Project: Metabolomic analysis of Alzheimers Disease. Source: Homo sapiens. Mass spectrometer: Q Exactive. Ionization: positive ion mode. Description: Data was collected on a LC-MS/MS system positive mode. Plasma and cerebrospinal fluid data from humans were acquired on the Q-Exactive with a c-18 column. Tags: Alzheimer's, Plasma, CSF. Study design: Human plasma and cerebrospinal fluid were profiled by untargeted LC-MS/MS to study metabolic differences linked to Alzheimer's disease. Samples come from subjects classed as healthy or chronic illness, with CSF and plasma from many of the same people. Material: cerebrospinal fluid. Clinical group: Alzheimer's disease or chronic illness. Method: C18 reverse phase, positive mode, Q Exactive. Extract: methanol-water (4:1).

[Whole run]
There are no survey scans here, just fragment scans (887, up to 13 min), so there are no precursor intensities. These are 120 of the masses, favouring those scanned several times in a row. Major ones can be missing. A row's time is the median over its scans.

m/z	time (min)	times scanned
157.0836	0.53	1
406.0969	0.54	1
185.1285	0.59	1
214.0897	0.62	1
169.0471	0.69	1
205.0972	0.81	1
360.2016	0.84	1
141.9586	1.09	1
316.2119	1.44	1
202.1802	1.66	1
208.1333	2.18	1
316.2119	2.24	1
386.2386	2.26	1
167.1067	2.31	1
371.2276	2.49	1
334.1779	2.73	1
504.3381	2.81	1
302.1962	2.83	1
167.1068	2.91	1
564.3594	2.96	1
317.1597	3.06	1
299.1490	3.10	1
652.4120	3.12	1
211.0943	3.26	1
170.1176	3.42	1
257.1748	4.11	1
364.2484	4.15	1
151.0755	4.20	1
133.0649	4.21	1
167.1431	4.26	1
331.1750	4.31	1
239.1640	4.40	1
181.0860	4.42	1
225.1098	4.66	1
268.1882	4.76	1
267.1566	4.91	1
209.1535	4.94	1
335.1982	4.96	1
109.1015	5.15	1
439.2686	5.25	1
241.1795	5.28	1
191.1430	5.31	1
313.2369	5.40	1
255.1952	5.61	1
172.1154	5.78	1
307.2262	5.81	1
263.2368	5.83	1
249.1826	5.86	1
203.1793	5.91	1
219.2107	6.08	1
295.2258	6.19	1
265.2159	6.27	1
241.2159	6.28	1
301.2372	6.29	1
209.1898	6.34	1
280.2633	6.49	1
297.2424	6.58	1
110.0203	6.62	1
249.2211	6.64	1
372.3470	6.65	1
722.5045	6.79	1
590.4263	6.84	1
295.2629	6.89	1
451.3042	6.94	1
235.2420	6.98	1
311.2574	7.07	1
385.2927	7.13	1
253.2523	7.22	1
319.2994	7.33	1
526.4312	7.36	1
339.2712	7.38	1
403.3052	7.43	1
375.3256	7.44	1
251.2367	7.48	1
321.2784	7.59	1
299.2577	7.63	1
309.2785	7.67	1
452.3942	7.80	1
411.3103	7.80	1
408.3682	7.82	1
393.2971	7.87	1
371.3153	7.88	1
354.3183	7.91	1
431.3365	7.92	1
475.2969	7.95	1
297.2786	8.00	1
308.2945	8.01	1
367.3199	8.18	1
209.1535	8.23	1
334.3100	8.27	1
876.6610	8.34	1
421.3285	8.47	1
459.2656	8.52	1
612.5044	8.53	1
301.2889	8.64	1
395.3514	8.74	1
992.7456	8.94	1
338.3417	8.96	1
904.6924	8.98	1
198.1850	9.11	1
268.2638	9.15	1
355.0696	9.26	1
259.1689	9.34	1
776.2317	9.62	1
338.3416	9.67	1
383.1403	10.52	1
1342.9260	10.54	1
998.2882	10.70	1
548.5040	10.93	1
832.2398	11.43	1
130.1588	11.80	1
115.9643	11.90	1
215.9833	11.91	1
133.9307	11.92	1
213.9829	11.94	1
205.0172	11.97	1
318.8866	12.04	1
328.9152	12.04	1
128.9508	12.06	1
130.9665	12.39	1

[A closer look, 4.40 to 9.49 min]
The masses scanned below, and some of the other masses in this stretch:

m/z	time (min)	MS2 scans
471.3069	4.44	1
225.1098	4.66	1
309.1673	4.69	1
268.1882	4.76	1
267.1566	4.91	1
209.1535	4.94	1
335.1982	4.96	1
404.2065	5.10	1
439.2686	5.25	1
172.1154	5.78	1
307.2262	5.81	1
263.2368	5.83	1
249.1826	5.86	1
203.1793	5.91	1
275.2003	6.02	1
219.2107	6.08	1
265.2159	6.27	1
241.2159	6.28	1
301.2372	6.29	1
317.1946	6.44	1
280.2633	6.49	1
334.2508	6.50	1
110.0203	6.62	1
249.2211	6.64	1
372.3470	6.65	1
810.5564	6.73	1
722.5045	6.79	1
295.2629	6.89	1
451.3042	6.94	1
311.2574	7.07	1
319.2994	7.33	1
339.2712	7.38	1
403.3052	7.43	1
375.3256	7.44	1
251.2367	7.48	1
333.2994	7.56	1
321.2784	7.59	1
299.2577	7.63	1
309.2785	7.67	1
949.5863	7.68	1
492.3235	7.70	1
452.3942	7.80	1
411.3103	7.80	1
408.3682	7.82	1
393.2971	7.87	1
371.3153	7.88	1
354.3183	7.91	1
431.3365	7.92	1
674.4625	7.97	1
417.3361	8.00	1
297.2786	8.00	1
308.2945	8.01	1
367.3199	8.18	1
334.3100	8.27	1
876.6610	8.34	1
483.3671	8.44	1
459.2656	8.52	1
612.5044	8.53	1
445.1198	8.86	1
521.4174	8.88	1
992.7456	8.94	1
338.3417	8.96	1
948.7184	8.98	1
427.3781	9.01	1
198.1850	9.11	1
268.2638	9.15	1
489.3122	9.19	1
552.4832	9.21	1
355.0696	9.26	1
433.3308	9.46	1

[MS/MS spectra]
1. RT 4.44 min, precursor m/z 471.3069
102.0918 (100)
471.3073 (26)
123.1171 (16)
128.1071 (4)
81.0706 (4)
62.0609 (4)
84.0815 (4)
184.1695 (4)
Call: Tentative composition C24H43N2O7+.
Annotated peaks:
471.3073: C24H43N2O7+ (precursor)
128.1071: C7H14NO+
102.0918: C5H12NO+
81.0706: C6H9+

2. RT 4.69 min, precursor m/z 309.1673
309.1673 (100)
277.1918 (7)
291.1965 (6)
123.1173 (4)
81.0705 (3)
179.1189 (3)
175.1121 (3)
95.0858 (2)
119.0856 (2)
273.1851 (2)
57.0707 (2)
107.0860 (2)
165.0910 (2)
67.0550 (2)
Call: By mass alone: 119.0856 C9H11+, 107.0860 C8H11+, 95.0858 C7H11+, 81.0705 C6H9+, 67.0550 C5H7+. No formula scored well. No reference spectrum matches.

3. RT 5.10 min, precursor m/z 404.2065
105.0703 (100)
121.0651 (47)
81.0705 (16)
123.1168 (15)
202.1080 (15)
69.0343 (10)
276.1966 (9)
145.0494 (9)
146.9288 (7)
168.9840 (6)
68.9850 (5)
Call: Tentative composition C22H30NO6+.
Candidates for C22H26O6 [M+NH4]+, with the chance of each:
Cc1ccc(C2OC3COC(c4ccc(C)cc4)OC3C(C(O)CO)O2)cc1, p=0.17
something else, p=0.83
Annotated peaks:
276.1966: C17H26NO2+
202.1080: C9H16NO4+
145.0494: C6H9O4+
121.0651: C8H9O+
105.0703: C8H9+
81.0705: C6H9+
69.0343: C4H5O+

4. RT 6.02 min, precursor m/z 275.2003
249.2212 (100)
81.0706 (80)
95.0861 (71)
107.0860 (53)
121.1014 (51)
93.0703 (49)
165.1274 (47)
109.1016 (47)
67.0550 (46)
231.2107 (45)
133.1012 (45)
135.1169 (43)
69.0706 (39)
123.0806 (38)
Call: Ion formula C18H27O2+; adduct and structure open. Class: Fatty Acyls.
Annotated peaks:
231.2107: C17H27+ (CO2 lost)
165.1274: C11H17O+
135.1169: C10H15+
133.1012: C10H13+
123.0806: C8H11O+
121.1014: C9H13+
109.1016: C8H13+
107.0860: C8H11+
95.0861: C7H11+
93.0703: C7H9+
81.0706: C6H9+
69.0706: C5H9+
67.0550: C5H7+

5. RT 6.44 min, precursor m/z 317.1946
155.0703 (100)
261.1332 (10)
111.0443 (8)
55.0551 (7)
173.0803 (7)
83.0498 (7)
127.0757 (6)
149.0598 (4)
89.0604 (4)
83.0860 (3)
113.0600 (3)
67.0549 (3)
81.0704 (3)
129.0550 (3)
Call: Tentative composition C16H29O6+.
Candidates for C16H30O7 [M+H-H2O]+, with the chance of each:
6-[2-[2-(2-butoxyethoxy)ethoxy]ethoxy]-6-oxohexanoic acid, CCCCOCCOCCOCCOC(=O)CCCCC(=O)O, p=0.18
CCCCOCCOCCOC(=O)CCCCC(=O)OCCO (in silico), p=0.06
something else, p=0.76
Annotated peaks:
261.1332: C12H21O6+ (C4H8 lost)
155.0703: C8H11O3+
127.0757: C7H11O2+
111.0443: C6H7O2+
83.0498: C5H7O+
55.0551: C4H7+

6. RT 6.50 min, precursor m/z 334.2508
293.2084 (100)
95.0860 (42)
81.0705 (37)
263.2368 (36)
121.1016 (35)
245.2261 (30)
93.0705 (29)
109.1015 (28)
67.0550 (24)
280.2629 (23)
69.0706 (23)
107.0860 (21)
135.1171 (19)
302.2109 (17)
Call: By mass alone: 135.1171 C10H15+, 121.1016 C9H13+, 109.1015 C8H13+, 107.0860 C8H11+, 95.0860 C7H11+, 93.0705 C7H9+, 81.0705 C6H9+, 69.0706 C5H9+, 67.0550 C5H7+. No formula scored well. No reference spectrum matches.

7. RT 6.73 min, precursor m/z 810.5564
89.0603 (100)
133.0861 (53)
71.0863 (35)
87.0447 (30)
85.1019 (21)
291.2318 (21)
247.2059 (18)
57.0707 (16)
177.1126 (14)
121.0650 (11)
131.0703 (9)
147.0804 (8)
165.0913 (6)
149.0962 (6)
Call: Tentatively CCCCCCCCCc1ccc(OCCOCCOCCOCCOCCOCCOCCOCCOCCOCCOCCOCCOCCO)cc1 or a related isomer (C41H76O14, [M+NH4]+).
Candidates for C41H76O14 [M+NH4]+, with the chance of each:
CCCCCCCCCc1ccc(OCCOCCOCCOCCOCCOCCOCCOCCOCCOCCOCCOCCOCCO)cc1, p=0.23
CCCCCCC(C)(C)c1ccc(OCCOCCOCCOCCOCCOCCOCCOCCOCCOCCOCCOCCOCCO)cc1, p=0.05
CCC(C)CCC(CC)c1ccc(OCCOCCOCCOCCOCCOCCOCCOCCOCCOCCOCCOCCOCCO)cc1, p=0.05
CCCCCC(C)(CC)c1ccc(OCCOCCOCCOCCOCCOCCOCCOCCOCCOCCOCCOCCOCCO)cc1, p=0.03
something else, p=0.64
Annotated peaks:
247.2059: C17H27O+
177.1126: C8H17O4+
165.0913: C10H13O2+
149.0962: C10H13O+
147.0804: C10H11O+
133.0861: C6H13O3+
131.0703: C6H11O3+
121.0650: C8H9O+
89.0603: C4H9O2+
87.0447: C4H7O2+
85.1019: C6H13+
71.0863: C5H11+
57.0707: C4H9+

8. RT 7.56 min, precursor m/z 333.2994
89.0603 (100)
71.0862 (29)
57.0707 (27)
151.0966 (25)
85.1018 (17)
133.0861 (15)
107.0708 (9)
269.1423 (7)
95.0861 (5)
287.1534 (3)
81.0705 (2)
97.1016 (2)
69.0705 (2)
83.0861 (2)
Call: Tentatively 2-[2-(2-tridecoxyethoxy)ethoxy]ethanol, CCCCCCCCCCCCCOCCOCCOCCO or a related isomer (C19H40O4, [M+H]+). Class: Organooxygen compounds.
Annotated peaks:
151.0966: C6H15O4+
107.0708: C4H11O3+
95.0861: C7H11+
85.1018: C6H13+
71.0862: C5H11+
57.0707: C4H9+

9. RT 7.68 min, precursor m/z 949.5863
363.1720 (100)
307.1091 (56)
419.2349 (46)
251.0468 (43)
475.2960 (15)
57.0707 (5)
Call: Tentative composition C56H87O8P2+.
Annotated peaks:
475.2960: C21H49O7P2+
307.1091: C9H25O7P2+
251.0468: C12H12O4P+
57.0707: C4H9+

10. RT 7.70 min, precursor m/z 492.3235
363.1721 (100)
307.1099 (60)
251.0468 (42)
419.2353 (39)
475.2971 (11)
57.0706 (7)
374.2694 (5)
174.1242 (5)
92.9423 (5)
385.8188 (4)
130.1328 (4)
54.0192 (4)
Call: Tentatively bis(2,4-ditert-butylphenyl) hydrogen phosphate, CC(C)(C)c1ccc(OP(=O)(O)Oc2ccc(C(C)(C)C)cc2C(C)(C)C)c(C(C)(C)C)c1 (C28H43O4P, [M+NH4]+). Class: Organic phosphoric acids and derivatives.
Candidates for C28H43O4P [M+NH4]+, with the chance of each:
bis(2,4-ditert-butylphenyl) hydrogen phosphate, CC(C)(C)c1ccc(OP(=O)(O)Oc2ccc(C(C)(C)C)cc2C(C)(C)C)c(C(C)(C)C)c1, p=0.63
bis(2,6-ditert-butylphenyl) hydrogen phosphate, CC(C)(C)c1cccc(C(C)(C)C)c1OP(=O)(O)Oc1c(C(C)(C)C)cccc1C(C)(C)C, p=0.04
bis(3,5-ditert-butylphenyl) hydrogen phosphate, CC(C)(C)c1cc(OP(=O)(O)Oc2cc(C(C)(C)C)cc(C(C)(C)C)c2)cc(C(C)(C)C)c1, p=0.03
something else, p=0.30
Annotated peaks:
419.2353: C24H36O4P+ (C4H11N lost)
363.1721: C20H28O4P+
307.1099: C16H20O4P+
251.0468: C12H12O4P+
57.0706: C4H9+

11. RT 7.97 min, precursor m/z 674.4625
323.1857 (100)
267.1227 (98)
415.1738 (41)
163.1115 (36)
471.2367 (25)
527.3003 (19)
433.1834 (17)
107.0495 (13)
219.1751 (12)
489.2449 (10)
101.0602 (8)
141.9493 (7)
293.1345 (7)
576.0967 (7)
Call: [M+NH4]+ of C39H60O8, probably CC(C)(C)c1cc(CCC(=O)OCC(CO)(CO)COC(=O)CCc2cc(C(C)(C)C)c(O)c(C(C)(C)C)c2)cc(C(C)(C)C)c1O. Class: Benzene and substituted derivatives.
Candidates for C39H60O8 [M+NH4]+, with the chance of each:
CC(C)(C)c1cc(CCC(=O)OCC(CO)(CO)COC(=O)CCc2cc(C(C)(C)C)c(O)c(C(C)(C)C)c2)cc(C(C)(C)C)c1O, p=0.76
something else, p=0.24
Annotated peaks:
323.1857: C18H27O5+
293.1345: C23H17+
267.1227: C14H19O5+
219.1751: C15H23O+
163.1115: C11H15O+
107.0495: C7H7O+ hydroxybenzyl
101.0602: C5H9O2+

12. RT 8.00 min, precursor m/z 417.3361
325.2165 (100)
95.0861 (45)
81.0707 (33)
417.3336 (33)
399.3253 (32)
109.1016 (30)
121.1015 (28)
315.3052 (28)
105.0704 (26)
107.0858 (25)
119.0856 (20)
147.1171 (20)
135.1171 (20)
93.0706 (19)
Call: Ion formula C27H45O3+; adduct and structure open.
Annotated peaks:
417.3336: C27H45O3+ (precursor)
315.3052: C23H39+
147.1171: C11H15+
135.1171: C10H15+
121.1015: C9H13+
119.0856: C9H11+
109.1016: C8H13+
107.0858: C8H11+
105.0704: C8H9+
95.0861: C7H11+
93.0706: C7H9+
81.0707: C6H9+

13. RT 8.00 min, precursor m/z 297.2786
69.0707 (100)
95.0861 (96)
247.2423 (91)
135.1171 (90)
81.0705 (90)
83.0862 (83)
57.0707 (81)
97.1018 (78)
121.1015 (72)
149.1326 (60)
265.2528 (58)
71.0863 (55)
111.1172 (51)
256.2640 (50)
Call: A weak lead: FA 18:1 methyl ester, C19H36O2, [M+H]+.
Annotated peaks:
265.2528: C18H33O+ (CH4O lost)
247.2423: C18H31+
149.1326: C11H17+
135.1171: C10H15+
121.1015: C9H13+
111.1172: C8H15+
97.1018: C7H13+
95.0861: C7H11+
83.0862: C6H11+
81.0705: C6H9+
71.0863: C5H11+
69.0707: C5H9+
57.0707: C4H9+

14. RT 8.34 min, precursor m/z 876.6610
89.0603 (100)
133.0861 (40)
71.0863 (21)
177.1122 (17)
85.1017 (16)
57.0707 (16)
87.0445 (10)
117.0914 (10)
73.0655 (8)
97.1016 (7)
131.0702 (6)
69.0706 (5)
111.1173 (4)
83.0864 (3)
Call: Tentatively CCCCCCCCCCCCCCCCOCCOCCOCCOCCOCCOCCOCCOCCOCCOCCOCCOCCOCCOCCO or a related isomer (C44H90O15, [M+NH4]+).
Annotated peaks:
177.1122: C8H17O4+
133.0861: C6H13O3+
131.0702: C6H11O3+
117.0914: C6H13O2+
97.1016: C7H13+
89.0603: C4H9O2+
87.0445: C4H7O2+
85.1017: C6H13+
73.0655: C4H9O+
71.0863: C5H11+
69.0706: C5H9+
57.0707: C4H9+

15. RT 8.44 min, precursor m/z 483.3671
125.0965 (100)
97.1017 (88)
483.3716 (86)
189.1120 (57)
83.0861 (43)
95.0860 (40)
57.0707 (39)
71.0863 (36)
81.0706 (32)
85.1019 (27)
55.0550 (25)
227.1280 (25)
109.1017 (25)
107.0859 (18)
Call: By mass alone: 125.0965 C8H13O+, 109.1017 C8H13+, 107.0859 C8H11+, 97.1017 C7H13+, 95.0860 C7H11+, 85.1019 C6H13+, 83.0861 C6H11+, 81.0706 C6H9+, 71.0863 C5H11+. No formula scored well. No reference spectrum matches.

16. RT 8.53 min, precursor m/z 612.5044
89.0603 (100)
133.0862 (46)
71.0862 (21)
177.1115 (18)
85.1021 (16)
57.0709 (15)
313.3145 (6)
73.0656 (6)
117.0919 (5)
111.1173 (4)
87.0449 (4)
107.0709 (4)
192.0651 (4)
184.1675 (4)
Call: Tentatively CCCCCCCCCCCCCCCCOCCOCCOCCOCCOCCOCCOCCOCCO or a related isomer (C32H66O9, [M+NH4]+). Class: Organooxygen compounds.
Annotated peaks:
117.0919: C6H13O2+
111.1173: C8H15+
87.0449: C4H7O2+
85.1021: C6H13+
73.0656: C4H9O+
71.0862: C5H11+
57.0709: C4H9+

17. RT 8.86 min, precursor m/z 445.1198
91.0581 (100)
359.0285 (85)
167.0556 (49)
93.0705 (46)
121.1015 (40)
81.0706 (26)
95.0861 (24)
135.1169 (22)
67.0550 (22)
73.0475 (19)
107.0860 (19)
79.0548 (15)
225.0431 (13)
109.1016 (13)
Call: By mass alone: 135.1169 C10H15+, 121.1015 C9H13+, 109.1016 C8H13+, 107.0860 C8H11+, 95.0861 C7H11+, 93.0705 C7H9+, 81.0706 C6H9+, 79.0548 C6H7+, 67.0550 C5H7+. No formula scored well. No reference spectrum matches.

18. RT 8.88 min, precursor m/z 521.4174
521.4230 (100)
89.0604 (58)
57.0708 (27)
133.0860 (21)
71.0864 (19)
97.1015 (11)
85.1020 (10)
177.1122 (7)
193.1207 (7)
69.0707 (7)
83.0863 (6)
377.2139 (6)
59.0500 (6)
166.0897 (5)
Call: By mass alone: 133.0860 C6H13O3+, 97.1015 C7H13+, 89.0604 C4H9O2+, 85.1020 C6H13+, 83.0863 C6H11+, 69.0707 C5H9+. No formula scored well. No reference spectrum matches.

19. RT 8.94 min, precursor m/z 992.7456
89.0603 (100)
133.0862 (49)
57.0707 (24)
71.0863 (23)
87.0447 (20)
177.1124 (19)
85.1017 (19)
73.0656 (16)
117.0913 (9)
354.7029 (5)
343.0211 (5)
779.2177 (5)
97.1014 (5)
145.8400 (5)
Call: Tentatively CCCCCCCCCCCCCCCCCCOCCOCCOCCOCCOCCOCCOCCOCCOCCOCCOCCOCCOCCOCCOCCOCCO or a related isomer (C50H102O17, [M+NH4]+).
Candidates for C50H102O17 [M+NH4]+, with the chance of each:
CCCCCCCCCCCCCCCCCCOCCOCCOCCOCCOCCOCCOCCOCCOCCOCCOCCOCCOCCOCCOCCOCCO, p=0.40
CC(C)CCCCCCCCCCCCCCCOCCOCCOCCOCCOCCOCCOCCOCCOCCOCCOCCOCCOCCOCCOCCOCCO, p=0.07
something else, p=0.53
Annotated peaks:
177.1124: C8H17O4+
133.0862: C6H13O3+
117.0913: C6H13O2+
97.1014: C7H13+
89.0603: C4H9O2+
87.0447: C4H7O2+
85.1017: C6H13+
73.0656: C4H9O+
71.0863: C5H11+
57.0707: C4H9+

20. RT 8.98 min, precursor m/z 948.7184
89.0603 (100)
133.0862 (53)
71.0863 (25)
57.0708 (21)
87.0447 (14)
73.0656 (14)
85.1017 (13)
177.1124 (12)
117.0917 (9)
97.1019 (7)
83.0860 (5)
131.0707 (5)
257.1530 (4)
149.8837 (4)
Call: Likely formula C48H98O16 ([M+NH4]+, ion C48H102NO16+). Class: Organooxygen compounds.
Candidates for C48H98O16 [M+NH4]+, with the chance of each:
CCCCCCCCCCCCCCCCCCOCCOCCOCCOCCOCCOCCOCCOCCOCCOCCOCCOCCOCCOCCOCCO, p=0.48
something else, p=0.52
Annotated peaks:
177.1124: C8H17O4+
133.0862: C6H13O3+
131.0707: C6H11O3+
117.0917: C6H13O2+
97.1019: C7H13+
89.0603: C4H9O2+
87.0447: C4H7O2+
85.1017: C6H13+
83.0860: C6H11+
73.0656: C4H9O+
71.0863: C5H11+
57.0708: C4H9+

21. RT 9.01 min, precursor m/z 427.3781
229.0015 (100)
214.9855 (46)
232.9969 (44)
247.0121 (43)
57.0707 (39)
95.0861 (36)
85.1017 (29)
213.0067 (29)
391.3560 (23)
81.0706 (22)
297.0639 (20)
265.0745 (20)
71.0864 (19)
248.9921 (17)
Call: Tentative composition C26H51O4+.

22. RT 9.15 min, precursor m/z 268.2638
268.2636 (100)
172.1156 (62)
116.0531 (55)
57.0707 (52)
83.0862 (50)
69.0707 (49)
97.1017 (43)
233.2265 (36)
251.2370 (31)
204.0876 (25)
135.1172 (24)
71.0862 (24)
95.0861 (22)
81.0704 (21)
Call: Ion formula C17H34NO+; adduct and structure open.
Annotated peaks:
268.2636: C17H34NO+ (precursor)
251.2370: C17H31O+ (NH3 lost)
233.2265: C17H29+ (H2O + NH3 lost)
135.1172: C10H15+
97.1017: C7H13+
95.0861: C7H11+
83.0862: C6H11+
81.0704: C6H9+
71.0862: C5H11+
69.0707: C5H9+
57.0707: C4H9+

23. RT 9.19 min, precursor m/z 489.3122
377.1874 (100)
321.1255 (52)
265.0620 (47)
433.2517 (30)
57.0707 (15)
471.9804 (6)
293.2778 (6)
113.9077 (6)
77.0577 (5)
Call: Likely formula C29H45O4P ([M+H]+, ion C29H46O4P+).

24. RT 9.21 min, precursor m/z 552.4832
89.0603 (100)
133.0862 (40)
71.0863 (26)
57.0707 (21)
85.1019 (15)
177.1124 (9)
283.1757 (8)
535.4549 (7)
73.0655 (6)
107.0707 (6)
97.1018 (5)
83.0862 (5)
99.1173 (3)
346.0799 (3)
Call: Tentatively CCCCCCCCCCCCCCCCCCOCCOCCOCCOCCOCCOCCO or a related isomer (C30H62O7, [M+NH4]+). Class: Organooxygen compounds.
Annotated peaks:
283.1757: C12H27O7+
107.0707: C4H11O3+
97.1018: C7H13+
85.1019: C6H13+
83.0862: C6H11+
73.0655: C4H9O+
71.0863: C5H11+
57.0707: C4H9+

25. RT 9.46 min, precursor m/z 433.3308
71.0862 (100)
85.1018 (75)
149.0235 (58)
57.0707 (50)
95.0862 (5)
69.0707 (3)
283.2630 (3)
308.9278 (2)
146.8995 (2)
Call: Likely formula C27H44O4 ([M+H]+, ion C27H45O4+).
Candidates for C27H44O4 [M+H]+, with the chance of each:
CC(C)CCCCCCCOC(=O)c1ccccc1C(=O)OCCCCCCC(C)C, p=0.14
2-O-decyl 1-O-nonyl benzene-1,2-dicarboxylate, CCCCCCCCCCOC(=O)c1ccccc1C(=O)OCCCCCCCCC, p=0.09
something else, p=0.77
Annotated peaks:
149.0235: C8H5O3+
95.0862: C7H11+
85.1018: C6H13+
71.0862: C5H11+
57.0707: C4H9+

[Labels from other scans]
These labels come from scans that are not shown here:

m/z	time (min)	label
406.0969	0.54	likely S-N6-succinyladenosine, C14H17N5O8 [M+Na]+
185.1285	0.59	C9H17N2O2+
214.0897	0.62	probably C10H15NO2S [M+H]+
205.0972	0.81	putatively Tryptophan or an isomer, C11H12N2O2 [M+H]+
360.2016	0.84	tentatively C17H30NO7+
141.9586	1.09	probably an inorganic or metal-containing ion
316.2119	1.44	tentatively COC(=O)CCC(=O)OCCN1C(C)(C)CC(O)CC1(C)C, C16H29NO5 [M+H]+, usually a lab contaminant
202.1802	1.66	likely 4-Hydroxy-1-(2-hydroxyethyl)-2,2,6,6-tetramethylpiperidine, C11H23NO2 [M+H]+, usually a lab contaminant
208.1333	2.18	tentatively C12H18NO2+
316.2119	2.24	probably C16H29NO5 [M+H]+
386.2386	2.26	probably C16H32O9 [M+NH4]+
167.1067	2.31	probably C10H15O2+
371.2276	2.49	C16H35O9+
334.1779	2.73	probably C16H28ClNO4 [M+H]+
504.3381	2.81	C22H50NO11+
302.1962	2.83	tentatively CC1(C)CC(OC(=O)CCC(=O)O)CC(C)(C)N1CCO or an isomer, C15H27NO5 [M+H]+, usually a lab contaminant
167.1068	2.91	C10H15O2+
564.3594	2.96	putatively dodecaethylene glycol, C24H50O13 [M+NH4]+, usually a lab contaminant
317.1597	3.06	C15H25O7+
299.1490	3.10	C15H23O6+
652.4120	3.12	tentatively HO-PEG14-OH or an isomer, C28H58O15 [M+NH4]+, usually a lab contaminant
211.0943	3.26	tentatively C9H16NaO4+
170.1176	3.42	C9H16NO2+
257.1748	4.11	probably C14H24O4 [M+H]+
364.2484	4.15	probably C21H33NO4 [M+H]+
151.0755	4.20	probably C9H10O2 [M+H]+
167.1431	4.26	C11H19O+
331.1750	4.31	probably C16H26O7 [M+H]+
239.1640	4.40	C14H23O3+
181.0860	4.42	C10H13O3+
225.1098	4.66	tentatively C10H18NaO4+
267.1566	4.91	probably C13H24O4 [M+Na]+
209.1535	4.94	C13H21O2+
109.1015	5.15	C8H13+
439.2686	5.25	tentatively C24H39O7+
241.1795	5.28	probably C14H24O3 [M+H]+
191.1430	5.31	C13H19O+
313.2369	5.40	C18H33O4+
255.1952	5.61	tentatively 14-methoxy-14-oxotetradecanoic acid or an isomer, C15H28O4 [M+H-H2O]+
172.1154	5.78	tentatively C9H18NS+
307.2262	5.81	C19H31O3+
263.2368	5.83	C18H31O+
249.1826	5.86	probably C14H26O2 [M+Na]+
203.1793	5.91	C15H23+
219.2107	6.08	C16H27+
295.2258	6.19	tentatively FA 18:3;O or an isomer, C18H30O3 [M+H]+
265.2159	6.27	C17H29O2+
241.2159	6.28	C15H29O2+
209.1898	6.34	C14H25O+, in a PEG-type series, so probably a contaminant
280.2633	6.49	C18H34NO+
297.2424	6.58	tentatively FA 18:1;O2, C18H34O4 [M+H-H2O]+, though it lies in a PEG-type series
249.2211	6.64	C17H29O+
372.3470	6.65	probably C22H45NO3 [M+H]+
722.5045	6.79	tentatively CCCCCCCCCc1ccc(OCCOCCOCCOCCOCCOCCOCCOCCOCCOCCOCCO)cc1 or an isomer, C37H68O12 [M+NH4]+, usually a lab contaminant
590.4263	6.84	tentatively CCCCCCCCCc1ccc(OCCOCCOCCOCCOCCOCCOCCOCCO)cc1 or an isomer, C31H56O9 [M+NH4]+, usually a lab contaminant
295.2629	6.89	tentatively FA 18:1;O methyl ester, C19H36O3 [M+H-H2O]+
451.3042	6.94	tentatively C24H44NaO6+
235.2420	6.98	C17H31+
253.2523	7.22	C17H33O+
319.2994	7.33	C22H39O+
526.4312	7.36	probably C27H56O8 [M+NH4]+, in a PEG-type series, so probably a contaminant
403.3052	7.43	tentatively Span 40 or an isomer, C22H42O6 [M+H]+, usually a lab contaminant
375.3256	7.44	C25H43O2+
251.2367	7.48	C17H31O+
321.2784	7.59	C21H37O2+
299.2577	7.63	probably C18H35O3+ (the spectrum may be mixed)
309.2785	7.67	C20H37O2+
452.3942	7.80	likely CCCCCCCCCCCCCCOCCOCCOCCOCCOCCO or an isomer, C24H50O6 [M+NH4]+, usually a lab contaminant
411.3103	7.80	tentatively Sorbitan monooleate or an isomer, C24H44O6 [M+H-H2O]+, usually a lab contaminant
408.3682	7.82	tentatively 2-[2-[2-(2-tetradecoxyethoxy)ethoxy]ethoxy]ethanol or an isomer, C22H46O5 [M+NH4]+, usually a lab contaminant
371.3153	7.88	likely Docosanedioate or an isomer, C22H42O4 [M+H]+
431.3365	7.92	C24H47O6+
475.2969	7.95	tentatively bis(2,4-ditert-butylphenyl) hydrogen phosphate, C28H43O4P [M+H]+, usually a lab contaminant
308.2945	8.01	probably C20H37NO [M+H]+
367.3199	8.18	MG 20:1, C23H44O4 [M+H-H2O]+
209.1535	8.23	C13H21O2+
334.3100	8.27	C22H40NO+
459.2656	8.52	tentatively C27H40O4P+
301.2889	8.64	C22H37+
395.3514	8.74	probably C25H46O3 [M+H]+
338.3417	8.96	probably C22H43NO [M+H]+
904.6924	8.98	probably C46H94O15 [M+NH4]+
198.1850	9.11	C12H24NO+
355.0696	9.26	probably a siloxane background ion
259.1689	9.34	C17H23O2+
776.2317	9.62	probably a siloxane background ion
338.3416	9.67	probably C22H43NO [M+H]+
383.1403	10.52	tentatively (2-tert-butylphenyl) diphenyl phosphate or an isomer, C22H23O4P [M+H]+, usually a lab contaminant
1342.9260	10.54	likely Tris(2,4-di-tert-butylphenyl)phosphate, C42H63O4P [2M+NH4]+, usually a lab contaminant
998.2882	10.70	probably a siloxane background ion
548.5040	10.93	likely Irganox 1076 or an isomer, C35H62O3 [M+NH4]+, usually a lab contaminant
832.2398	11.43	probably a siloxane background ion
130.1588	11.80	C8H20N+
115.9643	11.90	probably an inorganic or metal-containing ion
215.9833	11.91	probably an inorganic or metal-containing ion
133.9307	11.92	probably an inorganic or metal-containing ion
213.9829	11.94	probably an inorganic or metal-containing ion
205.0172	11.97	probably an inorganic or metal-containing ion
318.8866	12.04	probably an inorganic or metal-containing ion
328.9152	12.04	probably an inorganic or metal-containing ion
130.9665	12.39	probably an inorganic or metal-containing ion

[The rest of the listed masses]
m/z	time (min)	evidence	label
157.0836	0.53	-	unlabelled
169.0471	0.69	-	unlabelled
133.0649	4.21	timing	probably [M+H-H2O]+ of the molecule that gives 151.0755 (C9H10O2)
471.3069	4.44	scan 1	tentatively C24H43N2O7+
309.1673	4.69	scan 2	unlabelled
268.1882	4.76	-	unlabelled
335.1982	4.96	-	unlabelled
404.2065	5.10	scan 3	tentatively C22H30NO6+
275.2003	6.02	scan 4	C18H27O2+
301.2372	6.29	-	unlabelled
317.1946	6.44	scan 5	tentatively C16H29O6+
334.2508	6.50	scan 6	unlabelled
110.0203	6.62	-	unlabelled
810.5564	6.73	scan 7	tentatively CCCCCCCCCc1ccc(OCCOCCOCCOCCOCCOCCOCCOCCOCCOCCOCCOCCOCCO)cc1 or an isomer, C41H76O14 [M+NH4]+, usually a lab contaminant
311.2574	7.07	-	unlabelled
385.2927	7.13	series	likely a PEG-type polymer or detergent, in a series 44.026 Da apart in neutral mass
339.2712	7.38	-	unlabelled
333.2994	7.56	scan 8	tentatively 2-[2-(2-tridecoxyethoxy)ethoxy]ethanol or an isomer, C19H40O4 [M+H]+, usually a lab contaminant
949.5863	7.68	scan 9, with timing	probably [2M+H]+ of the molecule that gives 492.3235 (C28H43O4P), usually a lab contaminant
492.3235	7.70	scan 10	tentatively bis(2,4-ditert-butylphenyl) hydrogen phosphate, C28H43O4P [M+NH4]+, usually a lab contaminant
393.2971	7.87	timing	probably [M+Na]+ of the molecule that gives 371.3153 (likely Docosanedioate or an isomer)
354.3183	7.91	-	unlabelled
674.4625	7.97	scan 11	likely CC(C)(C)c1cc(CCC(=O)OCC(CO)(CO)COC(=O)CCc2cc(C(C)(C)C)c(O)c(C(C)(C)C)c2)cc(C(C)(C)C)c1O, C39H60O8 [M+NH4]+, usually a lab contaminant
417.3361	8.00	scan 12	C27H45O3+
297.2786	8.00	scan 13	tentatively FA 18:1 methyl ester, C19H36O2 [M+H]+
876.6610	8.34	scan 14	tentatively CCCCCCCCCCCCCCCCOCCOCCOCCOCCOCCOCCOCCOCCOCCOCCOCCOCCOCCOCCO or an isomer, C44H90O15 [M+NH4]+, usually a lab contaminant
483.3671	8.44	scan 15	unlabelled
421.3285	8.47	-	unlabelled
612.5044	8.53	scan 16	tentatively CCCCCCCCCCCCCCCCOCCOCCOCCOCCOCCOCCOCCOCCO or an isomer, C32H66O9 [M+NH4]+, usually a lab contaminant
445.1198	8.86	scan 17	unlabelled
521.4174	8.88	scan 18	unlabelled
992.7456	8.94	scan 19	tentatively CCCCCCCCCCCCCCCCCCOCCOCCOCCOCCOCCOCCOCCOCCOCCOCCOCCOCCOCCOCCOCCOCCO or an isomer, C50H102O17 [M+NH4]+, usually a lab contaminant
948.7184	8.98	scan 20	probably C48H98O16 [M+NH4]+
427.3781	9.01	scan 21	tentatively C26H51O4+
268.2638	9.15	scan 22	C17H34NO+
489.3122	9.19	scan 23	probably C29H45O4P [M+H]+
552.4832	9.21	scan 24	tentatively CCCCCCCCCCCCCCCCCCOCCOCCOCCOCCOCCOCCO or an isomer, C30H62O7 [M+NH4]+, usually a lab contaminant
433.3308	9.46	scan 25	probably C27H44O4 [M+H]+
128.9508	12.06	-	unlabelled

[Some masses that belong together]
- At 4.20 min, 2 masses probably come from one molecule, C9H10O2: 151.0755 [M+H]+ and 133.0649 [M+H-H2O]+.
- At 7.70 min, 2 masses probably come from one molecule, tentatively bis(2,4-ditert-butylphenyl) hydrogen phosphate (C28H43O4P), usually a lab contaminant: 492.3235 [M+NH4]+ and 949.5863 [2M+H]+.
- At 7.88 min, 2 masses probably come from one molecule, likely Docosanedioate or an isomer (C22H42O4): 371.3153 [M+H]+ and 393.2971 [M+Na]+.